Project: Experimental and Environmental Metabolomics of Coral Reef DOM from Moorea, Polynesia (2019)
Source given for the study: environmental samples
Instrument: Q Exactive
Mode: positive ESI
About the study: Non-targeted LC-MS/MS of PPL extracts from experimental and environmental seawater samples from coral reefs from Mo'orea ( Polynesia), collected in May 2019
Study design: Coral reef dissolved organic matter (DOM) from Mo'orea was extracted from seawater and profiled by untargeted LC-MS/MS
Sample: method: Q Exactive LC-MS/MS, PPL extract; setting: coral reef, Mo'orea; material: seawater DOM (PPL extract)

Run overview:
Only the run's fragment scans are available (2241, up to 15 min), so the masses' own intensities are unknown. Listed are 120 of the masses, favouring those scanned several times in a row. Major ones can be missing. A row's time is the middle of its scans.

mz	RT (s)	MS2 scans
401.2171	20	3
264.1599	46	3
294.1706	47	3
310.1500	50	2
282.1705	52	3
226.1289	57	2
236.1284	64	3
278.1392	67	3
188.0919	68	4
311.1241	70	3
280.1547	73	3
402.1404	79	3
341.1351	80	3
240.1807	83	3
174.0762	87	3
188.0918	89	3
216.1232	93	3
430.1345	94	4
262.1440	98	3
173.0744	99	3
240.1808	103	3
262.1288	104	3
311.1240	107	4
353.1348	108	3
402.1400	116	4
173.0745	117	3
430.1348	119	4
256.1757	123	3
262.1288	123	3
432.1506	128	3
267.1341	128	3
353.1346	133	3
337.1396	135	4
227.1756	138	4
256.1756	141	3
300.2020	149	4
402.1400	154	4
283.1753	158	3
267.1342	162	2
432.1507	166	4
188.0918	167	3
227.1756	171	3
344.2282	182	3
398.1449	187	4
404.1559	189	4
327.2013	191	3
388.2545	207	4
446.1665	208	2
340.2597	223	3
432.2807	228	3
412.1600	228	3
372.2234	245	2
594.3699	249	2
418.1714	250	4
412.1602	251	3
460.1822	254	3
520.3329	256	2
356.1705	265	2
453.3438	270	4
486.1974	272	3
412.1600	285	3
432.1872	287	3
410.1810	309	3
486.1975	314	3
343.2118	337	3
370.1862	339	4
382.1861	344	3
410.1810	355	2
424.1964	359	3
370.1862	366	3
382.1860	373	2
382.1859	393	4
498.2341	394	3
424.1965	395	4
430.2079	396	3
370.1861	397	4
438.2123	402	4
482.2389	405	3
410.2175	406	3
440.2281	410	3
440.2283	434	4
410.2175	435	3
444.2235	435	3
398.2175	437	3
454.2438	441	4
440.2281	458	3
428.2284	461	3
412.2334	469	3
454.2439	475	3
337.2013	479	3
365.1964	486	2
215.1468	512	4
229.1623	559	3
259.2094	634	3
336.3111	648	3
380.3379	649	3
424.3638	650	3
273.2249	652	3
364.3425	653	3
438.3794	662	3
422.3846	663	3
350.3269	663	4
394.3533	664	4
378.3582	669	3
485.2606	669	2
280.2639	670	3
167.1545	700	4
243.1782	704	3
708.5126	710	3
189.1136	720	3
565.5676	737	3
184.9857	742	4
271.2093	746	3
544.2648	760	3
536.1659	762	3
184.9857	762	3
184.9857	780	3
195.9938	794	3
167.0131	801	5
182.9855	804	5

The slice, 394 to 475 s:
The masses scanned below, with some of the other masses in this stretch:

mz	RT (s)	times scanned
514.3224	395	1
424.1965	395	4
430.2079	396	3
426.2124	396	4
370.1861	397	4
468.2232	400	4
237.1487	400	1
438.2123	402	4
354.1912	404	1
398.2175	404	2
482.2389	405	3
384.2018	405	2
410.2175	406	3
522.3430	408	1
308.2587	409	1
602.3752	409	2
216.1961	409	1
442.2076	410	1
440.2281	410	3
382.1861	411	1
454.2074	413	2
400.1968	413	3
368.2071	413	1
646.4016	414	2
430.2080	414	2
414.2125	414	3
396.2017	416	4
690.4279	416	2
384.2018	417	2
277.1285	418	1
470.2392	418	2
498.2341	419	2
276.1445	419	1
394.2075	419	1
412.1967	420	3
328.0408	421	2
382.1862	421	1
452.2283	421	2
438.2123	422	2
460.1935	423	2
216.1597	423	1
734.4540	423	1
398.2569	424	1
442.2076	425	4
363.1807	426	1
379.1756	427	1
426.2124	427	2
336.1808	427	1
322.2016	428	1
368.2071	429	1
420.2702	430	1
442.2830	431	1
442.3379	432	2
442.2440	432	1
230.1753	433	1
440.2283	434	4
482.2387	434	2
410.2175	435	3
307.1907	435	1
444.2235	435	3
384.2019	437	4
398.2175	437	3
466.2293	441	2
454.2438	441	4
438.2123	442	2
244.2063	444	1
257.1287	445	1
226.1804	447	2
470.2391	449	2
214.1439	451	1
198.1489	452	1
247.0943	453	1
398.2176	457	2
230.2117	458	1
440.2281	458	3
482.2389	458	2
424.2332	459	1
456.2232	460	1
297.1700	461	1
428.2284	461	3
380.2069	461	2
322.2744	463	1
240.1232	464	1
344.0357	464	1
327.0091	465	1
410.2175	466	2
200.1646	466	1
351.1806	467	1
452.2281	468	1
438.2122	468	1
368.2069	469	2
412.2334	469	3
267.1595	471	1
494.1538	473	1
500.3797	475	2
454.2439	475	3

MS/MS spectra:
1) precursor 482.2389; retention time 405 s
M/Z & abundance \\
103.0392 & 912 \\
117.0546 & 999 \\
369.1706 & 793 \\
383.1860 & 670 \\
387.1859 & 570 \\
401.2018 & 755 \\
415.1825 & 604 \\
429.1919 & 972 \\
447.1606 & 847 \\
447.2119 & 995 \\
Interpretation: Assigned product ions: 429.1919 C24H29O7+, 383.1860 C23H27O5+, 369.1706 C22H25O5+, 117.0546 C5H9O3+, 103.0392 C4H7O3+. C24H36NO9+; most likely C24H32O9 as [M+NH4]+. No structure assigned.

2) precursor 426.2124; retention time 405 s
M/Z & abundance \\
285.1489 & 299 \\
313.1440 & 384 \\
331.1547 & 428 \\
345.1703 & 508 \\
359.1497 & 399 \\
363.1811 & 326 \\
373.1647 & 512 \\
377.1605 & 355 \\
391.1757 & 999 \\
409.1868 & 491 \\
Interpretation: Assigned ions: 391.1757 C21H27O7+, 373.1647 C21H25O6+, 345.1703 C20H25O5+. C21H32NO8+; most likely C21H28O8 as [M+NH4]+. No structure assigned.

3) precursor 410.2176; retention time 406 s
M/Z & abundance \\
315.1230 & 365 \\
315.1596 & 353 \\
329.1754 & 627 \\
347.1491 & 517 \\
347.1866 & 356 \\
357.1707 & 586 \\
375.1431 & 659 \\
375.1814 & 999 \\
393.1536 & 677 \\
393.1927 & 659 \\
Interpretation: Fragment formulas: 375.1814 C21H27O6+, 357.1707 C21H25O5+, 347.1866 C20H27O5+, 347.1491 C19H23O6+, 329.1754 C20H25O4+, 315.1230 C18H19O5+. C21H32NO7+; most likely C21H28O7 as [M+NH4]+. No structure assigned.

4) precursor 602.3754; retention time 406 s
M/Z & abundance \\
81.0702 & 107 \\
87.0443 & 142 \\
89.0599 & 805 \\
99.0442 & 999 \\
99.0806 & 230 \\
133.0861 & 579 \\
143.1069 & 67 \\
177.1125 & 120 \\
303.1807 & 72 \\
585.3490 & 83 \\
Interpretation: C27H56NO13+; most likely C27H52O13 as [M+NH4]+. No structure assigned.

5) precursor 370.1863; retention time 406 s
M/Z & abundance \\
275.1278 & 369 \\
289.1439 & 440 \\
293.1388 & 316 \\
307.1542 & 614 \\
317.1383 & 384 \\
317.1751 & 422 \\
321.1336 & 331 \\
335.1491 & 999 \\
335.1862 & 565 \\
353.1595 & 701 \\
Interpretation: Assigned product ions: 353.1595 C18H25O7+, 335.1491 C18H23O6+. C18H28NO7+; most likely C18H24O7 as [M+NH4]+. No structure assigned.

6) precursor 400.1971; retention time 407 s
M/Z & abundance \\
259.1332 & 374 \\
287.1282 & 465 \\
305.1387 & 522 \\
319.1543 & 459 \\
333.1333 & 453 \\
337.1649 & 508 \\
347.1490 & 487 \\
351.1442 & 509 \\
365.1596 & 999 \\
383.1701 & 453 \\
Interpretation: Assigned product ions: 365.1596 C19H25O7+, 305.1387 C17H21O5+. C19H30NO8+; most likely C19H26O8 as [M+NH4]+. No structure assigned.

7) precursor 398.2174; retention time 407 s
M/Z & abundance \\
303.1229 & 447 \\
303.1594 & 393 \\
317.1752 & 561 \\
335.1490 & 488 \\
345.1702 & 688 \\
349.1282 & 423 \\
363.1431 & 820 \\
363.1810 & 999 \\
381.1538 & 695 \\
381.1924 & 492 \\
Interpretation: Peaks explained: 381.1924 C20H29O7+, 363.1810 C20H27O6+, 345.1702 C20H25O5+, 335.1490 C18H23O6+, 317.1752 C19H25O4+, 303.1229 C17H19O5+. C20H32NO7+; most likely C20H28O7 as [M+NH4]+. No structure assigned.

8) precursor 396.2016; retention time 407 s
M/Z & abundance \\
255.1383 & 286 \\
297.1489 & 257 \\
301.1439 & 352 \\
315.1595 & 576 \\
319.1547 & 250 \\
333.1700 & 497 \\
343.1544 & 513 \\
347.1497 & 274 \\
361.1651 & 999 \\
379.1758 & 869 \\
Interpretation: Fragments: 379.1758 C20H27O7+, 361.1651 C20H25O6+, 343.1544 C20H23O5+, 315.1595 C19H23O4+. C20H30NO7+; most likely C20H26O7 as [M+NH4]+. No structure assigned.

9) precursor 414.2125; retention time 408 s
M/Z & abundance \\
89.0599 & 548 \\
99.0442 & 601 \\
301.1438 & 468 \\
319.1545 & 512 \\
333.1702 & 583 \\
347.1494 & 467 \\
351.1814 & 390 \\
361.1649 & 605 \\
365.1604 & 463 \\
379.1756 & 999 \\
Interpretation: Assigned ions: 379.1756 C20H27O7+, 361.1649 C20H25O6+. C20H32NO8+; most likely C20H28O8 as [M+NH4]+. No structure assigned.

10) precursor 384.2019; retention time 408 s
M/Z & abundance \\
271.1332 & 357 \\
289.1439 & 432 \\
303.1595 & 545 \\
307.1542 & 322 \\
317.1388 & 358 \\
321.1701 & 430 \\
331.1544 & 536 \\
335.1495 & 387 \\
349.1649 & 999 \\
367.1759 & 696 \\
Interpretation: Fragment formulas: 367.1759 C19H27O7+, 349.1649 C19H25O6+, 331.1544 C19H23O5+, 303.1595 C18H23O4+. C19H30NO7+; most likely C19H26O7 as [M+NH4]+. No structure assigned.

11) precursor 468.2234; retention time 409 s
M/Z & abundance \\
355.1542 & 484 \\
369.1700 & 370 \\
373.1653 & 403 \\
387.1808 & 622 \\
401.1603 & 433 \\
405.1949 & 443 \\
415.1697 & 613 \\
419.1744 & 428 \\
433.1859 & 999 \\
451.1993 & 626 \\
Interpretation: Fragments: 433.1859 C23H29O8+, 387.1808 C22H27O6+. C23H34NO9+; most likely C23H30O9 as [M+NH4]+. No structure assigned.

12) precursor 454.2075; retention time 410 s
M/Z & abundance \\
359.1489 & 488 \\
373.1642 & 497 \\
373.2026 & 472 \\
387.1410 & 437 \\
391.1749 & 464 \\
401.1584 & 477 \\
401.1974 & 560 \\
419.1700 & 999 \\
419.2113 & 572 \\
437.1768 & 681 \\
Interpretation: Assigned product ions: 419.1700 C22H27O8+, 373.1642 C21H25O6+, 359.1489 C20H23O6+. C22H32NO9+; most likely C22H28O9 as [M+NH4]+. No structure assigned.

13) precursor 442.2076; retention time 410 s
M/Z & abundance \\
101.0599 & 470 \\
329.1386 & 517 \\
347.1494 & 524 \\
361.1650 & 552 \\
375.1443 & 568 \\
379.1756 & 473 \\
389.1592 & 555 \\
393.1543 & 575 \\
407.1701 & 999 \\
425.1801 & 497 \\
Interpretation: Fragment formulas: 407.1701 C21H27O8+, 393.1543 C20H25O8+, 389.1592 C21H25O7+, 375.1443 C20H23O7+. C21H32NO9+; most likely C21H28O9 as [M+NH4]+. No structure assigned.

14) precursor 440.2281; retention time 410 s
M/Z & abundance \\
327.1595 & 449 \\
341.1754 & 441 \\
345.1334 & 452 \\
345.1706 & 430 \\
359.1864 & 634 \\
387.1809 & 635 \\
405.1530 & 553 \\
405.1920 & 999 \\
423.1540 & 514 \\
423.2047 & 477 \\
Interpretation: Assigned ions: 405.1920 C22H29O7+, 387.1809 C22H27O6+, 359.1864 C21H27O5+, 345.1334 C19H21O6+, 341.1754 C21H25O4+, 327.1595 C20H23O4+. C22H34NO8+; most likely C22H30O8 as [M+NH4]+. No structure assigned.

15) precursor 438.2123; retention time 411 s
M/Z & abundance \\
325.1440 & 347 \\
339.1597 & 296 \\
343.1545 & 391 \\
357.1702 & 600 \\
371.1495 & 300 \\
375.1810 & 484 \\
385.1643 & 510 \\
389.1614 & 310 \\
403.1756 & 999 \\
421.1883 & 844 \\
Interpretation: C22H32NO8+; most likely C22H28O8 as [M+NH4]+. No structure assigned.

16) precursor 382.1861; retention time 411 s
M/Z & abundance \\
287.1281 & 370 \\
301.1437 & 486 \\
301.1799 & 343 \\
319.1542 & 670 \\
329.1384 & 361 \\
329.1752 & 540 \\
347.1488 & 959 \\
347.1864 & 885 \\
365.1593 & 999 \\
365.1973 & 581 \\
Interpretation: C19H28NO7+; most likely C19H24O7 as [M+NH4]+. No structure assigned.

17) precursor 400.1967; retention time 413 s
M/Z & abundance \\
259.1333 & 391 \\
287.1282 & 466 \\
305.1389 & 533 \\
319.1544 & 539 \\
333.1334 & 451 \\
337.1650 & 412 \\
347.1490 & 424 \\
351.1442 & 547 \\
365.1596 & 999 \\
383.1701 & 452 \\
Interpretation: Peaks explained: 383.1701 C19H27O8+, 365.1596 C19H25O7+, 351.1442 C18H23O7+, 319.1544 C18H23O5+, 305.1389 C17H21O5+, 287.1282 C17H19O4+. C19H30NO8+; most likely C19H26O8 as [M+NH4]+. No structure assigned.

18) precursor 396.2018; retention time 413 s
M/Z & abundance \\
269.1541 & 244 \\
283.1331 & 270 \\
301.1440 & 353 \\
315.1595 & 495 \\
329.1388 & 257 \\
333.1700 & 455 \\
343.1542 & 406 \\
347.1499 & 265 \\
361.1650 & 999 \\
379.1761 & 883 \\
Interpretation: Assigned product ions: 379.1761 C20H27O7+, 361.1650 C20H25O6+. C20H30NO7+; most likely C20H26O7 as [M+NH4]+. No structure assigned.

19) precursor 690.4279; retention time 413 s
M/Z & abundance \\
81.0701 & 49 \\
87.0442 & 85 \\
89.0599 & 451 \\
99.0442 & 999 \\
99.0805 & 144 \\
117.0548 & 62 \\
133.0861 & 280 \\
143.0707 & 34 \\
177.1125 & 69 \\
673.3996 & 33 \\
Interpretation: Assigned product ions: 133.0861 C6H13O3+, 99.0805 C6H11O+, 99.0442 C5H7O2+, 89.0599 C4H9O2+. C31H64NO15+; most likely C31H60O15 as [M+NH4]+. No structure assigned. Likely class: Organooxygen compounds.
Structure candidates for C31H60O15 [M+NH4]+, most likely first: 0.19 C#CCOCCOCCOCCOCCOCCOCCOCCOCCOCCOCCOCCOCCOCCOCCO | 0.06 C=CC(=O)OCCOCCOCCOCCOCCOCCOCCOCCOCCOCCOCCOCCOCCOCC | 0.75 something else

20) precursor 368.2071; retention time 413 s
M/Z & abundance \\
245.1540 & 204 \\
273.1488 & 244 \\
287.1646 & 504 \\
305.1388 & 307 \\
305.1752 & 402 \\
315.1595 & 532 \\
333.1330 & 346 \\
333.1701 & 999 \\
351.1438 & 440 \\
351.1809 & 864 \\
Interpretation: Assigned ions: 351.1809 C19H27O6+, 333.1701 C19H25O5+, 315.1595 C19H23O4+, 287.1646 C18H23O3+. C19H30NO6+; most likely C19H26O6 as [M+NH4]+. No structure assigned.

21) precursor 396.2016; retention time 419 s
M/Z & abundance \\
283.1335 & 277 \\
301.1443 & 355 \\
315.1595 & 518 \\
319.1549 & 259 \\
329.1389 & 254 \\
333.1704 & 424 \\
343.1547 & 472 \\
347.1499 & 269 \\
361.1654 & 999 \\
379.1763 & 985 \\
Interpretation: Assigned product ions: 379.1763 C20H27O7+, 361.1654 C20H25O6+, 315.1595 C19H23O4+. C20H30NO7+; most likely C20H26O7 as [M+NH4]+. No structure assigned.

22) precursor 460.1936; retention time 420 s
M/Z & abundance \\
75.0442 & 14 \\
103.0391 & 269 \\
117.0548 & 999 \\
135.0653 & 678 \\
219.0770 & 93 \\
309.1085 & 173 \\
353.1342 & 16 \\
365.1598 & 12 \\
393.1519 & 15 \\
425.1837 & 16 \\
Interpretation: Composition C22H31NNaO8+; not identified further. This ion alone may not settle the call.

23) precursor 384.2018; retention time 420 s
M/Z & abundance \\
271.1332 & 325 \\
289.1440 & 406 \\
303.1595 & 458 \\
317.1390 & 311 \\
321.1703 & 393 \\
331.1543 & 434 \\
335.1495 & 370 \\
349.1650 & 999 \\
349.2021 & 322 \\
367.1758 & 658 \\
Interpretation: Assigned product ions: 367.1758 C19H27O7+, 349.1650 C19H25O6+, 331.1543 C19H23O5+, 321.1703 C18H25O5+, 303.1595 C18H23O4+, 289.1440 C17H21O4+. C19H30NO7+; most likely C19H26O7 as [M+NH4]+. No structure assigned.

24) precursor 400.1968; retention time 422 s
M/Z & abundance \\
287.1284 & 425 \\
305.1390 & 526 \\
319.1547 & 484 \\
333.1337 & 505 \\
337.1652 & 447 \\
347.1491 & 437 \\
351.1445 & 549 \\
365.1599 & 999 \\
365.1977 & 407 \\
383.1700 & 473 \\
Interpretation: Peaks explained: 365.1599 C19H25O7+, 351.1445 C18H23O7+. C19H30NO8+; most likely C19H26O8 as [M+NH4]+. No structure assigned.

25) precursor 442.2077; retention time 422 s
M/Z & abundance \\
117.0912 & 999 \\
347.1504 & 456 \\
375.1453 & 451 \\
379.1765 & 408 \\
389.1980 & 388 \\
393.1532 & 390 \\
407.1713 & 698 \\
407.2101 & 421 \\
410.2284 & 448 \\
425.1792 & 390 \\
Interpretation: Peaks explained: 407.1713 C21H27O8+, 375.1453 C20H23O7+, 347.1504 C19H23O6+, 117.0912 C6H13O2+. C21H32NO9+; most likely C21H28O9 as [M+NH4]+. No structure assigned.

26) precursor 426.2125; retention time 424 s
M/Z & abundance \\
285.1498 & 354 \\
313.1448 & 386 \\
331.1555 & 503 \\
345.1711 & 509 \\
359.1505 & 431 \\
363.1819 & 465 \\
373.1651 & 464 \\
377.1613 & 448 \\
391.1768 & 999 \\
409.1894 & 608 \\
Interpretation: Assigned ions: 391.1768 C21H27O7+, 345.1711 C20H25O5+, 331.1555 C19H23O5+. C21H32NO8+; most likely C21H28O8 as [M+NH4]+. No structure assigned.

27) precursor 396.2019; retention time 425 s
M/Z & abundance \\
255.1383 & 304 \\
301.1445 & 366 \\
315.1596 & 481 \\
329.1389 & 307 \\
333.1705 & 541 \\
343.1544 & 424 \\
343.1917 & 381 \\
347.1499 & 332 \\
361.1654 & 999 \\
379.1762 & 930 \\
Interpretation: Fragment formulas: 379.1762 C20H27O7+, 361.1654 C20H25O6+, 333.1705 C19H25O5+. C20H30NO7+; most likely C20H26O7 as [M+NH4]+. No structure assigned.

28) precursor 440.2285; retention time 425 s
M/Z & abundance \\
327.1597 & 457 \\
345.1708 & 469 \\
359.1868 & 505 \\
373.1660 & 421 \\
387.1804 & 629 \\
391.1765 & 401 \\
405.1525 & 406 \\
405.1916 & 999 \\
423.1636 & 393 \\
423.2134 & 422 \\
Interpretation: Peaks explained: 405.1916 C22H29O7+, 387.1804 C22H27O6+, 359.1868 C21H27O5+. C22H34NO8+; most likely C22H30O8 as [M+NH4]+. No structure assigned.

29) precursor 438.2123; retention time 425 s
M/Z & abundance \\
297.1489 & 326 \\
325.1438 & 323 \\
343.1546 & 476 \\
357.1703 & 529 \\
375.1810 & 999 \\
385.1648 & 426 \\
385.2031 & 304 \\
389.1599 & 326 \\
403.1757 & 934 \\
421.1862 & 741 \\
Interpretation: Fragments: 421.1862 C22H29O8+, 403.1757 C22H27O7+, 375.1810 C21H27O6+. C22H32NO8+; most likely C22H28O8 as [M+NH4]+. No structure assigned.

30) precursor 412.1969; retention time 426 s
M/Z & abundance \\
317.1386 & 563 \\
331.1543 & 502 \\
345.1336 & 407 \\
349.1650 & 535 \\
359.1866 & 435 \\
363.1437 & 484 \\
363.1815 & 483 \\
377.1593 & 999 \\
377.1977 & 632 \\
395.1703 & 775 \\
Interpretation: Fragment formulas: 395.1703 C20H27O8+, 377.1593 C20H25O7+, 317.1386 C18H21O5+. C20H30NO8+; most likely C20H26O8 as [M+NH4]+. No structure assigned.

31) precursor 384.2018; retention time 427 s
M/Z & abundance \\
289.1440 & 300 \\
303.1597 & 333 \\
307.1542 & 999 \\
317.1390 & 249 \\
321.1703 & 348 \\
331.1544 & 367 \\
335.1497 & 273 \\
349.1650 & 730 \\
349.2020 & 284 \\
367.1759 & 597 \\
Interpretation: Assigned product ions: 349.1650 C19H25O6+, 307.1542 C17H23O5+. C19H30NO7+; most likely C19H26O7 as [M+NH4]+. No structure assigned.

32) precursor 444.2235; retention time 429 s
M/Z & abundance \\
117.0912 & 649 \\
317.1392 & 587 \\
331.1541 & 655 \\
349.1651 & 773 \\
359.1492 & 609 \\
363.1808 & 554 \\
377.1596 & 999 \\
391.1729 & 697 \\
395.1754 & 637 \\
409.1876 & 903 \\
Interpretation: Fragment formulas: 409.1876 C21H29O8+, 377.1596 C20H25O7+, 359.1492 C20H23O6+, 349.1651 C19H25O6+, 331.1541 C19H23O5+, 117.0912 C6H13O2+. C21H34NO9+; most likely C21H30O9 as [M+NH4]+. No structure assigned.

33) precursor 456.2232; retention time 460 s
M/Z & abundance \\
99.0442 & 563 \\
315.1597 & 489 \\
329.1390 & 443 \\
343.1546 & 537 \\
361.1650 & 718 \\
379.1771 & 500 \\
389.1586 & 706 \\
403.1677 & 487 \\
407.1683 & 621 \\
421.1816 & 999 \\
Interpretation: Peaks explained: 361.1650 C20H25O6+, 343.1546 C20H23O5+, 329.1390 C19H21O5+, 315.1597 C19H23O4+, 99.0442 C5H7O2+. Composition C22H34NO9+; not identified further.

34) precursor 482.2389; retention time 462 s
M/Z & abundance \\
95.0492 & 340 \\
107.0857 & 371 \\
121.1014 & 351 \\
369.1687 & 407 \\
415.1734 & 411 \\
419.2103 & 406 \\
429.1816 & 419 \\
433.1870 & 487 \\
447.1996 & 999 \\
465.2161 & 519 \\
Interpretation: Peaks explained: 433.1870 C23H29O8+, 121.1014 C9H13+, 107.0857 C8H11+, 95.0492 C6H7O+. C24H36NO9+; most likely C24H32O9 as [M+NH4]+. No structure assigned.

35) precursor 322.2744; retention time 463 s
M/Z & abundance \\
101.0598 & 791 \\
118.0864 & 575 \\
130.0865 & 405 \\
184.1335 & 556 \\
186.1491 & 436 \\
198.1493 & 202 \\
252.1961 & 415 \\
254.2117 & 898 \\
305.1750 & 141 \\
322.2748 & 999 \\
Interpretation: Losses from the precursor: C5H8 to 254.2117. Assigned product ions: 254.2117 C15H28NO2+, 252.1961 C15H26NO2+, 186.1491 C10H20NO2+, 184.1335 C10H18NO2+, 118.0864 C5H12NO2+, 101.0598 C5H9O2+. C20H36NO2+; most likely C20H35NO2 as [M+H]+. No structure assigned.

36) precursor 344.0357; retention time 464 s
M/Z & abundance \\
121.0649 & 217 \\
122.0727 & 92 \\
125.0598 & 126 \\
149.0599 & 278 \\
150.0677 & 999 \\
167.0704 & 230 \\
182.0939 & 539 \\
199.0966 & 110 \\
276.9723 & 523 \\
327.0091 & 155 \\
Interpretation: Losses from the precursor: NH3 to 327.0091. Low-mass fragments fit 125.0598 C7H9O2+, 121.0649 C8H9O+. Formula candidates: C14H15ClNO5S+ 0.44.

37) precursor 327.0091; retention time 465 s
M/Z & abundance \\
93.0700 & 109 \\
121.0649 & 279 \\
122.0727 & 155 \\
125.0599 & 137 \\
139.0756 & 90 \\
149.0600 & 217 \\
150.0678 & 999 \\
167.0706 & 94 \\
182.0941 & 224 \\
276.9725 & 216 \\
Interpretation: Low-mass fragments fit 125.0599 C7H9O2+, 121.0649 C8H9O+, 93.0700 C7H9+. Formula candidates: C11H12BrN4O3+ 0.21.

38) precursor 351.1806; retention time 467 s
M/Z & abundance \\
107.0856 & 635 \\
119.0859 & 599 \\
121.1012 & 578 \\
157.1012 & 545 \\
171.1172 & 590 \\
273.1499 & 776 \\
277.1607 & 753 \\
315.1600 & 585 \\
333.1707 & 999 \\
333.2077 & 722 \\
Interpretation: Losses from the precursor: H2O to 333.1707, 2 H2O to 315.1600, C6H12O6 to 171.1172. Assigned ions: 333.1707 C19H25O5+, 273.1499 C17H21O3+. C19H27O6+; most likely C19H26O6 as [M+H]+. No structure assigned.
Structure candidates for C19H26O6 [M+H]+, most likely first: 0.30 Paecilomycine A, C=C1CC2OC(=O)C(C)C2C(C)(CC(=O)O)C1CCC(C)=CC(=O)O | 0.70 something else

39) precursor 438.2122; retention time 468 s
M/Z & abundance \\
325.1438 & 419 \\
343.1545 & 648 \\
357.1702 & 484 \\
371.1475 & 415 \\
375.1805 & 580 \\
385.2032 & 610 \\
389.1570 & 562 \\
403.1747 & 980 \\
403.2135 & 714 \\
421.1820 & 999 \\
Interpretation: Losses from the precursor: H2O + NH3 to 403.1747. Peaks explained: 403.1747 C22H27O7+, 375.1805 C21H27O6+, 343.1545 C20H23O5+. C22H32NO8+; most likely C22H28O8 as [M+NH4]+. No structure assigned.

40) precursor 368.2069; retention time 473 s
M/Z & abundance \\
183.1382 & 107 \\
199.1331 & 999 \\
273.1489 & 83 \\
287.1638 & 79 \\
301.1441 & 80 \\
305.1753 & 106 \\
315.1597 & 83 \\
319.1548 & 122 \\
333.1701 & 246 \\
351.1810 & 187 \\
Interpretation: Appears at about the same time as scan 38, and the two masses fit one molecule, C19H26O6, as [M+H]+ there and [M+NH4]+ here. The ion is then C19H30NO6+.

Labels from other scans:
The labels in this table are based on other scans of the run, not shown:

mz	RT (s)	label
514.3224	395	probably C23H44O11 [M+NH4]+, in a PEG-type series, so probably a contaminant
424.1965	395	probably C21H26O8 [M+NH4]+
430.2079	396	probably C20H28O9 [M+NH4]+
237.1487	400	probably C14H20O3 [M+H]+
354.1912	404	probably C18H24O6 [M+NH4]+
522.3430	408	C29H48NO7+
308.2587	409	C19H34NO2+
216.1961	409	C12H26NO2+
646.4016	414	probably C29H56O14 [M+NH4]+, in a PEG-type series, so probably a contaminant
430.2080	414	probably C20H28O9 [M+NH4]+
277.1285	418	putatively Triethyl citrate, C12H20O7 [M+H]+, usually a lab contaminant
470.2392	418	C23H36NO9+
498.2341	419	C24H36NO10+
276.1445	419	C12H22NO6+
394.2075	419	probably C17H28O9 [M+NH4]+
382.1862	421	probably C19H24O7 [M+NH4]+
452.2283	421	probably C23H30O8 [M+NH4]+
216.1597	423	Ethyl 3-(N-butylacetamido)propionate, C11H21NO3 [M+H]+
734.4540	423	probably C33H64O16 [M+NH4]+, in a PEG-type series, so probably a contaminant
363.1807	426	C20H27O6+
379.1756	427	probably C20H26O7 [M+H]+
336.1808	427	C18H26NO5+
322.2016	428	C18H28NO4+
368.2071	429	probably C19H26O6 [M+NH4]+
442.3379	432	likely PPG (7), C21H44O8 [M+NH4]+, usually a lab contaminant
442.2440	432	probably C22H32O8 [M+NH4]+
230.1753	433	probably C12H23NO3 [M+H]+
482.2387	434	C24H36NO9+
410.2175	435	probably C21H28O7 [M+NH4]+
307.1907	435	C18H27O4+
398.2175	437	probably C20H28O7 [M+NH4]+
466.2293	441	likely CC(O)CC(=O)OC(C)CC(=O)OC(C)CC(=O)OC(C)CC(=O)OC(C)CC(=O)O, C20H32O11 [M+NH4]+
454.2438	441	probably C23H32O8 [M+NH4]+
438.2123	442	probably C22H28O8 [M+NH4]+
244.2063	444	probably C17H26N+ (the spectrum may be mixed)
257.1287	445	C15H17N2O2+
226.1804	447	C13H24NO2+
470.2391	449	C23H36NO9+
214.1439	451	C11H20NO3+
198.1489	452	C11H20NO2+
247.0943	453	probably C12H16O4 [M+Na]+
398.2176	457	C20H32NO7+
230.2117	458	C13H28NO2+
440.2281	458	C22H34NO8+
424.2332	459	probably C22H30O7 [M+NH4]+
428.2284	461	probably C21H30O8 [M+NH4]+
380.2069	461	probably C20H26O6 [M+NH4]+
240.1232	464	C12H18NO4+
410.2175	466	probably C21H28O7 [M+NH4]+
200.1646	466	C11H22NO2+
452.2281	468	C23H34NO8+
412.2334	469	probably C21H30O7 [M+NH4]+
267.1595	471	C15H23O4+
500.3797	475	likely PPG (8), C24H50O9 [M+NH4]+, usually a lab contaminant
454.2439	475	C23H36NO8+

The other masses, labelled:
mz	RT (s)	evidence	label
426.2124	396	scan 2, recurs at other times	probably C21H28O8 [M+NH4]+ (perhaps background, or a peak's tail)
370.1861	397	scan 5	probably C18H24O7 [M+NH4]+
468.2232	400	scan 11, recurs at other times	probably C23H30O9 [M+NH4]+ (perhaps background, or a peak's tail)
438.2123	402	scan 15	probably C22H28O8 [M+NH4]+
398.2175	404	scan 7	probably C20H28O7 [M+NH4]+
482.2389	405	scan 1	probably C24H32O9 [M+NH4]+
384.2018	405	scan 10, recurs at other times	probably C19H26O7 [M+NH4]+ (perhaps background, or a peak's tail)
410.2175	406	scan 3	probably C21H28O7 [M+NH4]+
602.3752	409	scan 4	probably C27H52O13 [M+NH4]+, in a PEG-type series, so probably a contaminant
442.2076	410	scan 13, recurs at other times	probably C21H28O9 [M+NH4]+ (perhaps background, or a peak's tail)
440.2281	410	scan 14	probably C22H30O8 [M+NH4]+
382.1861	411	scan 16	probably C19H24O7 [M+NH4]+
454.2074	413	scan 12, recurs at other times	probably C22H28O9 [M+NH4]+ (perhaps background, or a peak's tail)
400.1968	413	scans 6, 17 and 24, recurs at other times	probably C19H26O8 [M+NH4]+ (perhaps background, or a peak's tail)
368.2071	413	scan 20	probably C19H26O6 [M+NH4]+
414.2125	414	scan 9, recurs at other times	probably C20H28O8 [M+NH4]+ (perhaps background, or a peak's tail)
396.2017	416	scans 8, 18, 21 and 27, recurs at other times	probably C20H26O7 [M+NH4]+ (perhaps background, or a peak's tail)
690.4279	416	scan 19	probably C31H60O15 [M+NH4]+, in a PEG-type series, so probably a contaminant
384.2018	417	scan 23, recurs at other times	probably C19H26O7 [M+NH4]+ (perhaps background, or a peak's tail)
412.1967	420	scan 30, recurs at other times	probably C20H26O8 [M+NH4]+ (perhaps background, or a peak's tail)
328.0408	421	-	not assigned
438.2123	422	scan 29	probably C22H28O8 [M+NH4]+
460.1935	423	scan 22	probably C22H31NNaO8+
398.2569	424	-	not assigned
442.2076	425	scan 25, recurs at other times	probably C21H28O9 [M+NH4]+ (perhaps background, or a peak's tail)
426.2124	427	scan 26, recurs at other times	probably C21H28O8 [M+NH4]+ (perhaps background, or a peak's tail)
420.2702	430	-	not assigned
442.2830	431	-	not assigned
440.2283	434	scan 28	probably C22H30O8 [M+NH4]+
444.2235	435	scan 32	probably C21H30O9 [M+NH4]+
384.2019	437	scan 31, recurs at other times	probably C19H26O7 [M+NH4]+ (perhaps background, or a peak's tail)
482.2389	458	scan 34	probably C24H32O9 [M+NH4]+
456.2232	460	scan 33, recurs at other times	C22H34NO9+ (perhaps background, or a peak's tail)
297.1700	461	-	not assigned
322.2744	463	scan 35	probably C20H35NO2 [M+H]+
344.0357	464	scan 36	not assigned
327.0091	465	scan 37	not assigned
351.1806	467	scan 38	probably C19H26O6 [M+H]+
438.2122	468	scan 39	probably C22H28O8 [M+NH4]+
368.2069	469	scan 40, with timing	probably [M+NH4]+ of the molecule that gives 351.1806 (C19H26O6)
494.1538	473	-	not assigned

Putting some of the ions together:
- At 467 s, 2 masses probably come from one molecule, C19H26O6: 351.1806 [M+H]+ and 368.2069 [M+NH4]+.